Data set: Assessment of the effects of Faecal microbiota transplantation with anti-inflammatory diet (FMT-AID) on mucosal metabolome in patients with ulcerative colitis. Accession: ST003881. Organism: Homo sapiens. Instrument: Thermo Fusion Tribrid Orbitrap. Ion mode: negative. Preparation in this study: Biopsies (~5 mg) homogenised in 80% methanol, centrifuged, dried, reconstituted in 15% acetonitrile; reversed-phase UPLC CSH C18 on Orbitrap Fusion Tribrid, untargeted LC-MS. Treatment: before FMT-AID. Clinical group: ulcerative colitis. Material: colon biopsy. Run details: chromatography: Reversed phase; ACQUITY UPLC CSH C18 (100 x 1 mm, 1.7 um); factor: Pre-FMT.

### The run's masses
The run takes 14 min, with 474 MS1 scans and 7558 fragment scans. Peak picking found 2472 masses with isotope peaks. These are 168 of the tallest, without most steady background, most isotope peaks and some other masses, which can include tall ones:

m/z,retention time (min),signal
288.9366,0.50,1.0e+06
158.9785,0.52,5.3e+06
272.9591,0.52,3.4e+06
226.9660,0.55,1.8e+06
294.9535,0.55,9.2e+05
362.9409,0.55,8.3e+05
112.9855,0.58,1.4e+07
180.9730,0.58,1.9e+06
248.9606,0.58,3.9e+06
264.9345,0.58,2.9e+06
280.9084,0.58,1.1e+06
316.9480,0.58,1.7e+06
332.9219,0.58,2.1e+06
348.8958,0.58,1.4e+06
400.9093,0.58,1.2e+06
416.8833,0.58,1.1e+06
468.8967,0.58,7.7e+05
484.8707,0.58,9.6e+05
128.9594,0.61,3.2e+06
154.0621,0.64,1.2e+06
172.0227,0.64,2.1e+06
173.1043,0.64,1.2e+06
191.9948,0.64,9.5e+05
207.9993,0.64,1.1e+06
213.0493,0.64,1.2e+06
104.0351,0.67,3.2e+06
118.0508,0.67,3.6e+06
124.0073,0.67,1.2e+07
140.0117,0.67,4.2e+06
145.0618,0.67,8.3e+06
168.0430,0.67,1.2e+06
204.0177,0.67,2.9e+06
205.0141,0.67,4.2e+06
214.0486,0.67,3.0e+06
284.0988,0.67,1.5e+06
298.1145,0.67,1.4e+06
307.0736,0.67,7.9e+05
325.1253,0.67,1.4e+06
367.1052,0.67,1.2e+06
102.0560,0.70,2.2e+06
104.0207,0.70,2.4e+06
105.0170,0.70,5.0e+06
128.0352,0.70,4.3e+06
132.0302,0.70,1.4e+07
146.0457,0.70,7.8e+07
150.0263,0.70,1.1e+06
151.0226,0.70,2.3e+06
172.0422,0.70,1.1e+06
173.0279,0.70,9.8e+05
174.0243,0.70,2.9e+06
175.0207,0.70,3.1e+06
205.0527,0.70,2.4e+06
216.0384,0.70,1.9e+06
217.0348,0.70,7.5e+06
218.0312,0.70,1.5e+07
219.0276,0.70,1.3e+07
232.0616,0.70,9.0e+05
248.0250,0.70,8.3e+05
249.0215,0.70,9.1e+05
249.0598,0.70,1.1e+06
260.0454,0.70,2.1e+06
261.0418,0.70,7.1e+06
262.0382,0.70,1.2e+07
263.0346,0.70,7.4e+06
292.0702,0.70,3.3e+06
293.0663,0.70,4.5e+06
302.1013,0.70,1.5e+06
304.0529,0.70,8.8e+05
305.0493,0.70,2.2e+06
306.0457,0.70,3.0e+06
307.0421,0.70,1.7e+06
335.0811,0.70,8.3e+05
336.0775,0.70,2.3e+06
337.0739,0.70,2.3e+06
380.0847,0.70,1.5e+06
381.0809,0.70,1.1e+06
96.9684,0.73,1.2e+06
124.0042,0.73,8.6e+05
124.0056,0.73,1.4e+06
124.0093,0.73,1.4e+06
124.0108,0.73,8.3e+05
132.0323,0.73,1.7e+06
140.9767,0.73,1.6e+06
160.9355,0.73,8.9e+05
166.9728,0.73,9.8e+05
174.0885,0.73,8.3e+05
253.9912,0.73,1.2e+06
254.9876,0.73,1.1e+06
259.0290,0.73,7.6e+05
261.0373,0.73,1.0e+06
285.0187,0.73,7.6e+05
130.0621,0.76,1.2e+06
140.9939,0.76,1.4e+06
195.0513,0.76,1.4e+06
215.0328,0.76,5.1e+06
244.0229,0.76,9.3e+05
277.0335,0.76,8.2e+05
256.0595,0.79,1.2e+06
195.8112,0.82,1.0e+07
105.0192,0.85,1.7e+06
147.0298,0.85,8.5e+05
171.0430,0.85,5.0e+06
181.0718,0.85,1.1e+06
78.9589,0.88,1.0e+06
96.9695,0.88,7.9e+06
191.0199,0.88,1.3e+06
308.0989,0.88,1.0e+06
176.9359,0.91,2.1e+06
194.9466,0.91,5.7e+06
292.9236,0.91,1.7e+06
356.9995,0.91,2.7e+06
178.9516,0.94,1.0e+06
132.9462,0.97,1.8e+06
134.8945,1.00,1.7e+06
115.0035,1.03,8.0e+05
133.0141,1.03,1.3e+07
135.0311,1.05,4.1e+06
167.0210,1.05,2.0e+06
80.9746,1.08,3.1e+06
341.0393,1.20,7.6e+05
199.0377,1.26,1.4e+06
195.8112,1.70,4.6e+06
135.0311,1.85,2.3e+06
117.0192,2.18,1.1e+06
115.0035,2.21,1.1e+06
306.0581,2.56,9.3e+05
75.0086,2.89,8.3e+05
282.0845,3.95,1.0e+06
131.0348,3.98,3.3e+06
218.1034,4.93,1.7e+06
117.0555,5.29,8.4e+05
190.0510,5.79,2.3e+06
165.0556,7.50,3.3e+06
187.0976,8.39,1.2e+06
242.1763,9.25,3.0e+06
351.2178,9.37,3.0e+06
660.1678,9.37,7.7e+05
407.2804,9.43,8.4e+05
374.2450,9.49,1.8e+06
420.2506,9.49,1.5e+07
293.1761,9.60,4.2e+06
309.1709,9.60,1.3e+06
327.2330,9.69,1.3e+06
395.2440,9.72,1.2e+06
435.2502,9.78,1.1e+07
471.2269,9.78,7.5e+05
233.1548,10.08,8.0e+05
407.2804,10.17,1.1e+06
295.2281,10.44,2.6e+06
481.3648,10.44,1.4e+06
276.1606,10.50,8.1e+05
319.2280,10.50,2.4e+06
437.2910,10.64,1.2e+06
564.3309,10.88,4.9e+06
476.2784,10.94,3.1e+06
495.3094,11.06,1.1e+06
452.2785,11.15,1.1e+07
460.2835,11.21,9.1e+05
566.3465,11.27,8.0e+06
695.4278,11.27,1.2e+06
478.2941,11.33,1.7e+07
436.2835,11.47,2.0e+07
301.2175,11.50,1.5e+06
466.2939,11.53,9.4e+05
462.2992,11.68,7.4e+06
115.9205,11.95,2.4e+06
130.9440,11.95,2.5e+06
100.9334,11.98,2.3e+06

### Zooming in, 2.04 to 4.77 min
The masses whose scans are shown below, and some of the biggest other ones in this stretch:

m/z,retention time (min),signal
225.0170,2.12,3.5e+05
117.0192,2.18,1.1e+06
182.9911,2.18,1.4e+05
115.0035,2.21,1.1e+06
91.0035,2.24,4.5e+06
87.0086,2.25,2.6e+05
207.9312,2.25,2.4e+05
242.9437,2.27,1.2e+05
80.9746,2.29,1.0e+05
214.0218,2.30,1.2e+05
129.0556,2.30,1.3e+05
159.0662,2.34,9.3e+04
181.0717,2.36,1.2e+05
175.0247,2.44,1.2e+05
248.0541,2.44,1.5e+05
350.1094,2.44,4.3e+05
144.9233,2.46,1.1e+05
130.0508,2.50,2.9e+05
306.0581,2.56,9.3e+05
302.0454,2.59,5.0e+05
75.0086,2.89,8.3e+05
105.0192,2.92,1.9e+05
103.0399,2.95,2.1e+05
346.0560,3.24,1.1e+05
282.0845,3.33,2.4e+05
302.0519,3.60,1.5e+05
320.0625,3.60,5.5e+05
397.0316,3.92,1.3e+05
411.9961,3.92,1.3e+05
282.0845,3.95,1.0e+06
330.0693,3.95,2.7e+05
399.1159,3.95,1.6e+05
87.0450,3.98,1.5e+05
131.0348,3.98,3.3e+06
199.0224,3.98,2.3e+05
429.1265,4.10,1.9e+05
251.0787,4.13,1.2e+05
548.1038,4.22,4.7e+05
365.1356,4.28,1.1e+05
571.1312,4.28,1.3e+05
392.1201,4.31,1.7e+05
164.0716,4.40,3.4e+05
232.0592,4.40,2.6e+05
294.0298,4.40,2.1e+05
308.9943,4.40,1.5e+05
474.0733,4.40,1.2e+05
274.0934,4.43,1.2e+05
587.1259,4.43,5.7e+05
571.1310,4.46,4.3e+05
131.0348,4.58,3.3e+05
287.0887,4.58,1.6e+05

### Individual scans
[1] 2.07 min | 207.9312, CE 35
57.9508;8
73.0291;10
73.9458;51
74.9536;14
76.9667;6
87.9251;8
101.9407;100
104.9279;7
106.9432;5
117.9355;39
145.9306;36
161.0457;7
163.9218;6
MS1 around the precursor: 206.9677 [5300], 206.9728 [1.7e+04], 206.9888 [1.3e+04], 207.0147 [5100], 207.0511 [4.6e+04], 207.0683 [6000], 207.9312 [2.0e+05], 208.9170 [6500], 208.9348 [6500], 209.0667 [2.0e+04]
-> Reads as inorganic or metal-containing ion. Estimated probability 0.80.

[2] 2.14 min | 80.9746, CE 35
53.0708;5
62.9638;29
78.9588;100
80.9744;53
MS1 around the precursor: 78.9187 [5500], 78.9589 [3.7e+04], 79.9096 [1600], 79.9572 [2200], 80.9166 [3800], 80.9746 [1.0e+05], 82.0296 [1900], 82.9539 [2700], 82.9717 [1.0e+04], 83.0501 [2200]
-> Ion formula H2O3P-; adduct and structure open. Possibly formed in the source.

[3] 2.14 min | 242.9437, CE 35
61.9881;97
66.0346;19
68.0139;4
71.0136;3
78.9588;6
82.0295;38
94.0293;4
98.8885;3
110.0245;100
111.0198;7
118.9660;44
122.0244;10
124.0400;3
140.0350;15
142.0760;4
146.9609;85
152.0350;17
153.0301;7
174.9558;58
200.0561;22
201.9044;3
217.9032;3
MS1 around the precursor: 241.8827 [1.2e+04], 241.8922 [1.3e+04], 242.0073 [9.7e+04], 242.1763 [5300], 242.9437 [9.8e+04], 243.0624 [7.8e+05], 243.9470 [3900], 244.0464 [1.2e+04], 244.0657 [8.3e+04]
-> No formula scored well. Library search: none. The spectrum may be mixed.

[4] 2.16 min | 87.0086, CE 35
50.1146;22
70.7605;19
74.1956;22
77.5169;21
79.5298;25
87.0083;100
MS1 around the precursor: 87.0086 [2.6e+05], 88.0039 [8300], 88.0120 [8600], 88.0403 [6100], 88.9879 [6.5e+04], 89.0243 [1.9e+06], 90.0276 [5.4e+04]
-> Ion formula probably C3H3O3-. Possibly formed in the source. Much of the strong signal is not assigned to this ion.

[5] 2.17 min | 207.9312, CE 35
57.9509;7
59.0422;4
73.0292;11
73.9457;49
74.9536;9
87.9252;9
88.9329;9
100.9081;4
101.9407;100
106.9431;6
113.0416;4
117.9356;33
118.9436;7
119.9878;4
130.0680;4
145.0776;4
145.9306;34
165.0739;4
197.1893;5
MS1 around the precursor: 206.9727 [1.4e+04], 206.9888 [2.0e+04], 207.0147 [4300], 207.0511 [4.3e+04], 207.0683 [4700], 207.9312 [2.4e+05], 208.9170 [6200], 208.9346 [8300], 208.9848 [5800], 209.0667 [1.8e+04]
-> Reads as inorganic or metal-containing ion. Estimated probability 0.80.

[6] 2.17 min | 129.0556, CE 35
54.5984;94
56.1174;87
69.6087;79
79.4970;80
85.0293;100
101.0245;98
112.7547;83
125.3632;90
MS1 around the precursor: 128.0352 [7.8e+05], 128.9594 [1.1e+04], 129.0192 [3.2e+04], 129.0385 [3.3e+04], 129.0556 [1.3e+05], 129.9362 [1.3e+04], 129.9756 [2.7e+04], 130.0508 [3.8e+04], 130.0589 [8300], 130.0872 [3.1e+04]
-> Ion formula C6H9O3-; adduct and structure open. A better scan would help confirm this.

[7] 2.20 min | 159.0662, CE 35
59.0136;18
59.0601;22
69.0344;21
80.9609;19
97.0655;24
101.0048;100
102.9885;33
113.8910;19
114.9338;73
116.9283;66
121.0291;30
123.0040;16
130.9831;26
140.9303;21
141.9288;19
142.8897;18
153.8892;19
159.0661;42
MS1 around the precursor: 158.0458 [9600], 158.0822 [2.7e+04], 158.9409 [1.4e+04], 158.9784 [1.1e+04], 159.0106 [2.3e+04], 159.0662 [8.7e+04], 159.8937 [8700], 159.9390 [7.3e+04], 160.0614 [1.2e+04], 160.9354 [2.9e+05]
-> Ion formula C7H11O4-; adduct and structure open. A better scan would help confirm this. Much of the strong signal is not assigned to this ion.

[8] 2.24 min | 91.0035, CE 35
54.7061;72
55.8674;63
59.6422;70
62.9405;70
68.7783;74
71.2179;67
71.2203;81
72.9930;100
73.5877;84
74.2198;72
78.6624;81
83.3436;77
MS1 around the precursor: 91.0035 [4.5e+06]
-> Ion formula probably C2H3O4-. A better scan would help confirm this. Much of the strong signal is not assigned to this ion.

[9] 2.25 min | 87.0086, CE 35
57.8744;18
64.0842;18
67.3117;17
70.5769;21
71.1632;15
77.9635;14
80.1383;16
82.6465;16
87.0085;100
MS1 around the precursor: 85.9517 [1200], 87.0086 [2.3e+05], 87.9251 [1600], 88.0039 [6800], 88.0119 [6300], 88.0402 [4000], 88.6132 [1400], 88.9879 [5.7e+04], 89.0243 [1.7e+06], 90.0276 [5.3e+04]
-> Ion formula probably C3H3O3-. This ion alone may not settle the call. Much of the strong signal is not assigned to this ion.

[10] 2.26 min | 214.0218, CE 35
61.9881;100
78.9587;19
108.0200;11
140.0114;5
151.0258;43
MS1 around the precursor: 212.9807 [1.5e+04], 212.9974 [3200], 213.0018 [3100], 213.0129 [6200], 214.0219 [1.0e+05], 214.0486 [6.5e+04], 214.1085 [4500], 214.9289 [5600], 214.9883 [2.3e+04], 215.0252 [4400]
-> Ion formula probably C5H4N5O5-. Estimated probability 0.78.
Peaks:
m/z 108.0200 C4H2N3O-

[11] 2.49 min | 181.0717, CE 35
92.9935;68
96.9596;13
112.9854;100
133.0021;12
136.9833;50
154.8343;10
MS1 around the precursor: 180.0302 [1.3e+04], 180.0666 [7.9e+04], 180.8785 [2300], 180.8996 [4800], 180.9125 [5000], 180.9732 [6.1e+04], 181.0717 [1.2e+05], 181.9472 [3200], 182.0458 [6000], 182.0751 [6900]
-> Ion formula probably C6H13O6-. Much of the strong signal is not assigned to this ion.

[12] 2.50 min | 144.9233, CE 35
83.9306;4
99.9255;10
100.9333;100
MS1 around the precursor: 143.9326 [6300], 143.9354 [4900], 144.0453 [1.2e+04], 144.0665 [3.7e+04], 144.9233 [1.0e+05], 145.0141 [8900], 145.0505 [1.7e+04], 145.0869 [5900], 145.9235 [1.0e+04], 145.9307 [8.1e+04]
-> Reads as inorganic or metal-containing ion. Estimated probability 0.80.

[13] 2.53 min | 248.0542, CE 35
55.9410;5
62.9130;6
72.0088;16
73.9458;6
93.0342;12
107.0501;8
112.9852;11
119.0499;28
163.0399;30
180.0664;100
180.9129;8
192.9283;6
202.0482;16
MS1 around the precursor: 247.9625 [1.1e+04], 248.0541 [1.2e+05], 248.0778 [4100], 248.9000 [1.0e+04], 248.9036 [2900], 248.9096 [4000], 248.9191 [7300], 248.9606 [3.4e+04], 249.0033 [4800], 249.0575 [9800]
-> Ion formula probably C10H11NNaO5-. This ion alone may not settle the call. Estimated probability 0.90.
Peaks:
m/z 202.0482 C9H9NNaO3-
m/z 180.0664 C9H10NO3-
m/z 163.0399 C9H7O3-
m/z 119.0499 C8H7O-
m/z 112.9852 C2H2NaO4-
m/z 107.0501 C7H7O-
m/z 93.0342 C6H5O-
m/z 72.0088 C2H2NO2-

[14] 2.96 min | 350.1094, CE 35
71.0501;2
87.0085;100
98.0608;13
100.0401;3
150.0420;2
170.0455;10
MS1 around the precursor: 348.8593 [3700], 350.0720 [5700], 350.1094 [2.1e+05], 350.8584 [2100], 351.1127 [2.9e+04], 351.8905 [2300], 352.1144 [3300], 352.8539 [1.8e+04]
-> Ion C13H20NO10-, likely [M-H]- of C13H21NO10; structure open. Estimated probability 0.96.
Possible structures for C13H21NO10 [M-H]- (probability):
N-Acetyl-9-O-acetylneuraminic acid, CC(=O)NC1C(O)CC(O)(C(=O)O)OC1C(O)C(O)COC(C)=O, p=0.47
7-O-Acetyl-N-acetylneuraminic acid, CC(=O)NC1C(O)CC(O)(C(=O)O)OC1C(OC(C)=O)C(O)CO, p=0.10
CC(=O)NC(C(O)CC(=O)C(=O)O)C(O)C(O)C(O)COC(C)=O, p=0.05
CC(=O)NC1C(O)CC(O)(C(=O)O)OC1C(O)C(CO)OC(C)=O, p=0.04
CC(=O)NC1C(OC(C)=O)CC(O)(C(=O)O)OC1C(O)C(O)CO, p=0.03
none of these, p=0.31
Peaks:
m/z 170.0455 C7H8NO4-
m/z 98.0608 C5H8NO-
m/z 87.0085 C3H3O3-

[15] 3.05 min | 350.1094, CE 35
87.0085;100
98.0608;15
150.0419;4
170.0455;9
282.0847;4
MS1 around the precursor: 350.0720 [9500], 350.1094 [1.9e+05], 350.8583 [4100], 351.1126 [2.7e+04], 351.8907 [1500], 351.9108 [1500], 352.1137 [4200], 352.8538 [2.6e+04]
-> Ion C13H20NO10-, likely [M-H]- of C13H21NO10; structure open. Estimated probability 0.96.
Possible structures for C13H21NO10 [M-H]- (probability):
N-Acetyl-9-O-acetylneuraminic acid, CC(=O)NC1C(O)CC(O)(C(=O)O)OC1C(O)C(O)COC(C)=O, p=0.47
7-O-Acetyl-N-acetylneuraminic acid, CC(=O)NC1C(O)CC(O)(C(=O)O)OC1C(OC(C)=O)C(O)CO, p=0.10
CC(=O)NC(C(O)CC(=O)C(=O)O)C(O)C(O)C(O)COC(C)=O, p=0.05
CC(=O)NC1C(O)CC(O)(C(=O)O)OC1C(O)C(CO)OC(C)=O, p=0.04
CC(=O)NC1C(OC(C)=O)CC(O)(C(=O)O)OC1C(O)C(O)CO, p=0.03
none of these, p=0.31
Peaks:
m/z 170.0455 C7H8NO4-
m/z 98.0608 C5H8NO-
m/z 87.0085 C3H3O3-

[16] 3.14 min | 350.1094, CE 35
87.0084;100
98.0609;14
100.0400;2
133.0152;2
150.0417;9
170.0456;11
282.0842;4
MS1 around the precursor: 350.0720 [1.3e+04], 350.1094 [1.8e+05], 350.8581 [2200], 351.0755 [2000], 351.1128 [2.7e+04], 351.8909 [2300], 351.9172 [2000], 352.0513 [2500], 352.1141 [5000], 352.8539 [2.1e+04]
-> Ion C13H20NO10-, likely [M-H]- of C13H21NO10; structure open. Estimated probability 0.97.
Possible structures for C13H21NO10 [M-H]- (probability):
N-Acetyl-9-O-acetylneuraminic acid, CC(=O)NC1C(O)CC(O)(C(=O)O)OC1C(O)C(O)COC(C)=O, p=0.47
7-O-Acetyl-N-acetylneuraminic acid, CC(=O)NC1C(O)CC(O)(C(=O)O)OC1C(OC(C)=O)C(O)CO, p=0.10
CC(=O)NC(C(O)CC(=O)C(=O)O)C(O)C(O)C(O)COC(C)=O, p=0.05
CC(=O)NC1C(O)CC(O)(C(=O)O)OC1C(O)C(CO)OC(C)=O, p=0.04
CC(=O)NC1C(OC(C)=O)CC(O)(C(=O)O)OC1C(O)C(O)CO, p=0.03
none of these, p=0.31
Peaks:
m/z 170.0456 C7H8NO4-
m/z 98.0609 C5H8NO-
m/z 87.0084 C3H3O3-

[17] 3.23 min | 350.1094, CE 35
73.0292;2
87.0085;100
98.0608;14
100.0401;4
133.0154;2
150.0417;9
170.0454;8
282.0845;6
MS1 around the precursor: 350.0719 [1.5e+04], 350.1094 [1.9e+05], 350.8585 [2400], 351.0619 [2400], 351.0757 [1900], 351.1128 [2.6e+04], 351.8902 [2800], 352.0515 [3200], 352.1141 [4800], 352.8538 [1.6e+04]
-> Ion C13H20NO10-, likely [M-H]- of C13H21NO10; structure open. Estimated probability 0.97.
Possible structures for C13H21NO10 [M-H]- (probability):
N-Acetyl-9-O-acetylneuraminic acid, CC(=O)NC1C(O)CC(O)(C(=O)O)OC1C(O)C(O)COC(C)=O, p=0.47
7-O-Acetyl-N-acetylneuraminic acid, CC(=O)NC1C(O)CC(O)(C(=O)O)OC1C(OC(C)=O)C(O)CO, p=0.10
CC(=O)NC(C(O)CC(=O)C(=O)O)C(O)C(O)C(O)COC(C)=O, p=0.05
CC(=O)NC1C(O)CC(O)(C(=O)O)OC1C(O)C(CO)OC(C)=O, p=0.04
CC(=O)NC1C(OC(C)=O)CC(O)(C(=O)O)OC1C(O)C(O)CO, p=0.03
none of these, p=0.31
Peaks:
m/z 170.0454 C7H8NO4-
m/z 98.0608 C5H8NO-
m/z 87.0085 C3H3O3-

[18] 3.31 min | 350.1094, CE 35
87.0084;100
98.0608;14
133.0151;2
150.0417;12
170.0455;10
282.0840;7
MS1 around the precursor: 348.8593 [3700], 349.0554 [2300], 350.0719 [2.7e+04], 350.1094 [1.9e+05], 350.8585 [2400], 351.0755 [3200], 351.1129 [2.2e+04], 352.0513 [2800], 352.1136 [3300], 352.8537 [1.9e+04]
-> Ion C13H20NO10-, likely [M-H]- of C13H21NO10; structure open. Estimated probability 0.97.
Possible structures for C13H21NO10 [M-H]- (probability):
N-Acetyl-9-O-acetylneuraminic acid, CC(=O)NC1C(O)CC(O)(C(=O)O)OC1C(O)C(O)COC(C)=O, p=0.47
7-O-Acetyl-N-acetylneuraminic acid, CC(=O)NC1C(O)CC(O)(C(=O)O)OC1C(OC(C)=O)C(O)CO, p=0.10
CC(=O)NC(C(O)CC(=O)C(=O)O)C(O)C(O)C(O)COC(C)=O, p=0.05
CC(=O)NC1C(O)CC(O)(C(=O)O)OC1C(O)C(CO)OC(C)=O, p=0.04
CC(=O)NC1C(OC(C)=O)CC(O)(C(=O)O)OC1C(O)C(O)CO, p=0.03
none of these, p=0.31
Peaks:
m/z 170.0455 C7H8NO4-
m/z 98.0608 C5H8NO-
m/z 87.0084 C3H3O3-

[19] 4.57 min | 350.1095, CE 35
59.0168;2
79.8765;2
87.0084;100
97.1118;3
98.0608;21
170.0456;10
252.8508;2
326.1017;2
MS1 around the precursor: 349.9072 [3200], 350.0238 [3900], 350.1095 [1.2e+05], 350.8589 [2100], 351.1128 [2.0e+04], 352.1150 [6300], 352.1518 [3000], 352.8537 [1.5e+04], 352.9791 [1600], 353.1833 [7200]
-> Ion C13H20NO10-, likely [M-H]- of C13H21NO10; structure open. Estimated probability 0.95. Likely class: Organooxygen compounds.
Possible structures for C13H21NO10 [M-H]- (probability):
N-Acetyl-9-O-acetylneuraminic acid, CC(=O)NC1C(O)CC(O)(C(=O)O)OC1C(O)C(O)COC(C)=O, p=0.47
7-O-Acetyl-N-acetylneuraminic acid, CC(=O)NC1C(O)CC(O)(C(=O)O)OC1C(OC(C)=O)C(O)CO, p=0.10
CC(=O)NC(C(O)CC(=O)C(=O)O)C(O)C(O)C(O)COC(C)=O, p=0.05
CC(=O)NC1C(O)CC(O)(C(=O)O)OC1C(O)C(CO)OC(C)=O, p=0.04
CC(=O)NC1C(OC(C)=O)CC(O)(C(=O)O)OC1C(O)C(O)CO, p=0.03
none of these, p=0.31
Peaks:
m/z 170.0456 C7H8NO4-
m/z 98.0608 C5H8NO-
m/z 87.0084 C3H3O3-

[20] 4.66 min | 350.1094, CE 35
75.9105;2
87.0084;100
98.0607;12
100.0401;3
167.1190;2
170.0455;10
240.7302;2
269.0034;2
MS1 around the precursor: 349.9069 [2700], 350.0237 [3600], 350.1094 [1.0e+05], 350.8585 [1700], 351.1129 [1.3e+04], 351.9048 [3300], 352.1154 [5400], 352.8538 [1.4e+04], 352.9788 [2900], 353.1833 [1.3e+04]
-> Ion C13H20NO10-, likely [M-H]- of C13H21NO10; structure open. Estimated probability 0.95.
Possible structures for C13H21NO10 [M-H]- (probability):
N-Acetyl-9-O-acetylneuraminic acid, CC(=O)NC1C(O)CC(O)(C(=O)O)OC1C(O)C(O)COC(C)=O, p=0.47
7-O-Acetyl-N-acetylneuraminic acid, CC(=O)NC1C(O)CC(O)(C(=O)O)OC1C(OC(C)=O)C(O)CO, p=0.10
CC(=O)NC(C(O)CC(=O)C(=O)O)C(O)C(O)C(O)COC(C)=O, p=0.05
CC(=O)NC1C(O)CC(O)(C(=O)O)OC1C(O)C(CO)OC(C)=O, p=0.04
CC(=O)NC1C(OC(C)=O)CC(O)(C(=O)O)OC1C(O)C(O)CO, p=0.03
none of these, p=0.31
Peaks:
m/z 170.0455 C7H8NO4-
m/z 98.0607 C5H8NO-
m/z 87.0084 C3H3O3-

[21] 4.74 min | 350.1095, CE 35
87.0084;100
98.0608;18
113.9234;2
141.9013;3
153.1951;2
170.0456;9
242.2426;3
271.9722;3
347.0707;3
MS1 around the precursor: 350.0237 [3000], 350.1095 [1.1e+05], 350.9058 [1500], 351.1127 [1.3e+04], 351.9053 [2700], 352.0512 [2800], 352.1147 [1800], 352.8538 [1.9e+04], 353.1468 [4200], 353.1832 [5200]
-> Ion C13H20NO10-, likely [M-H]- of C13H21NO10; structure open. Estimated probability 0.95. Likely class: Organooxygen compounds.
Possible structures for C13H21NO10 [M-H]- (probability):
N-Acetyl-9-O-acetylneuraminic acid, CC(=O)NC1C(O)CC(O)(C(=O)O)OC1C(O)C(O)COC(C)=O, p=0.47
7-O-Acetyl-N-acetylneuraminic acid, CC(=O)NC1C(O)CC(O)(C(=O)O)OC1C(OC(C)=O)C(O)CO, p=0.10
CC(=O)NC(C(O)CC(=O)C(=O)O)C(O)C(O)C(O)COC(C)=O, p=0.05
CC(=O)NC1C(O)CC(O)(C(=O)O)OC1C(O)C(CO)OC(C)=O, p=0.04
CC(=O)NC1C(OC(C)=O)CC(O)(C(=O)O)OC1C(O)C(O)CO, p=0.03
none of these, p=0.31
Peaks:
m/z 170.0456 C7H8NO4-
m/z 98.0608 C5H8NO-
m/z 87.0084 C3H3O3-

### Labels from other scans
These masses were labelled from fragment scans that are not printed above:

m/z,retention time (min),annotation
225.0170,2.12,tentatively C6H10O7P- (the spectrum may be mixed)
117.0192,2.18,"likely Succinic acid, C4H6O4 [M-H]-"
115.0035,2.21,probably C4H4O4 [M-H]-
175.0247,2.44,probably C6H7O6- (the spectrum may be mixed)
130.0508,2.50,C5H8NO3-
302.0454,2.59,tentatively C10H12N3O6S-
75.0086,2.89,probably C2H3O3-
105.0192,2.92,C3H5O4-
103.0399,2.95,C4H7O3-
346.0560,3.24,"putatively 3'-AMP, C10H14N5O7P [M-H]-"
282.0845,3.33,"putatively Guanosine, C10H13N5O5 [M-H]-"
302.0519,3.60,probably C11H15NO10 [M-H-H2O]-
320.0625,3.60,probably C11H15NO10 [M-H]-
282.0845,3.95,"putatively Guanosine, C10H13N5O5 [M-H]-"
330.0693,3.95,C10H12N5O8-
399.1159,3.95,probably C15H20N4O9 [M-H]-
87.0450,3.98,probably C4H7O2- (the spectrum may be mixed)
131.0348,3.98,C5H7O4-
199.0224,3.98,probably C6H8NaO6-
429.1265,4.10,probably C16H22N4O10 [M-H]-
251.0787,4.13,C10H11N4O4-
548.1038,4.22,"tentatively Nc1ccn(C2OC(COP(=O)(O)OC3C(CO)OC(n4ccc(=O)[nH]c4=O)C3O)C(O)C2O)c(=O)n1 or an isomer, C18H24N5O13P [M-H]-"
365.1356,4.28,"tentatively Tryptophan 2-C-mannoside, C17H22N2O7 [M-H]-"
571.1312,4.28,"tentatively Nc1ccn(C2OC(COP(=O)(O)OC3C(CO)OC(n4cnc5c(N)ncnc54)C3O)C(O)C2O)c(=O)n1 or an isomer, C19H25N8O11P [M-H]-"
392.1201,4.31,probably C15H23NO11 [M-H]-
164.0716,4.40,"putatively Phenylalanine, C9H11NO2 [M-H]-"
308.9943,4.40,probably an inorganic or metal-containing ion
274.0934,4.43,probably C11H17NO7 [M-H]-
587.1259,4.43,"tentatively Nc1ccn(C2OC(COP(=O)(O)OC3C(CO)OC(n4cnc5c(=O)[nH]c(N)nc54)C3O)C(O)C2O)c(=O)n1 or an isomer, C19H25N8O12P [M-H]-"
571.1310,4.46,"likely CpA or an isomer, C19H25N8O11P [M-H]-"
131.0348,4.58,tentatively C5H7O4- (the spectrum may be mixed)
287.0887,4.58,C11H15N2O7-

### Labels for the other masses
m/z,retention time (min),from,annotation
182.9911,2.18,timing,probably [M-H+HCOONa]- of the molecule that gives 115.0035 (C4H4O4)
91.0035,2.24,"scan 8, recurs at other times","tentatively C2H3O4- (the spectrum may be mixed) (perhaps background, or a peak's tail)"
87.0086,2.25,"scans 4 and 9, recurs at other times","tentatively C3H3O3- (the spectrum may be mixed) (perhaps background, or a peak's tail)"
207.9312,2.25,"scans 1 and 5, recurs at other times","probably an inorganic or metal-containing ion (perhaps background, or a peak's tail)"
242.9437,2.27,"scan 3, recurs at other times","unlabelled (perhaps background, or a peak's tail)"
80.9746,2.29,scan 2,probably H2O3P-
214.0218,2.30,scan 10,tentatively C5H4N5O5-
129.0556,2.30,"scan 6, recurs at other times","probably C6H9O3- (perhaps background, or a peak's tail)"
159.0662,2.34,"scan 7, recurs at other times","probably C7H11O4- (the spectrum may be mixed) (perhaps background, or a peak's tail)"
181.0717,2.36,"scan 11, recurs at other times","tentatively C6H13O6- (the spectrum may be mixed) (perhaps background, or a peak's tail)"
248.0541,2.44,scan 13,tentatively C10H11NNaO5-
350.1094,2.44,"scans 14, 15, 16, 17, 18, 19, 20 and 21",probably C13H21NO10 [M-H]-
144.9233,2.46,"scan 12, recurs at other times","probably an inorganic or metal-containing ion (perhaps background, or a peak's tail)"
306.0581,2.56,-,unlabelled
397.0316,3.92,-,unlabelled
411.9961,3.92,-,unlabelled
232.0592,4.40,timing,probably [M-H+HCOONa]- of the molecule that gives 164.0716 (putatively Phenylalanine)
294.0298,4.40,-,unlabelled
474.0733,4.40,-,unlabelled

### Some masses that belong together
- At 2.21 min, 2 masses probably come from one molecule, C4H4O4: 115.0035 [M-H]- and 182.9911 [M-H+HCOONa]-.
- At 4.40 min, 2 masses probably come from one molecule, putatively Phenylalanine (C9H11NO2): 164.0716 [M-H]- and 232.0592 [M-H+HCOONa]-.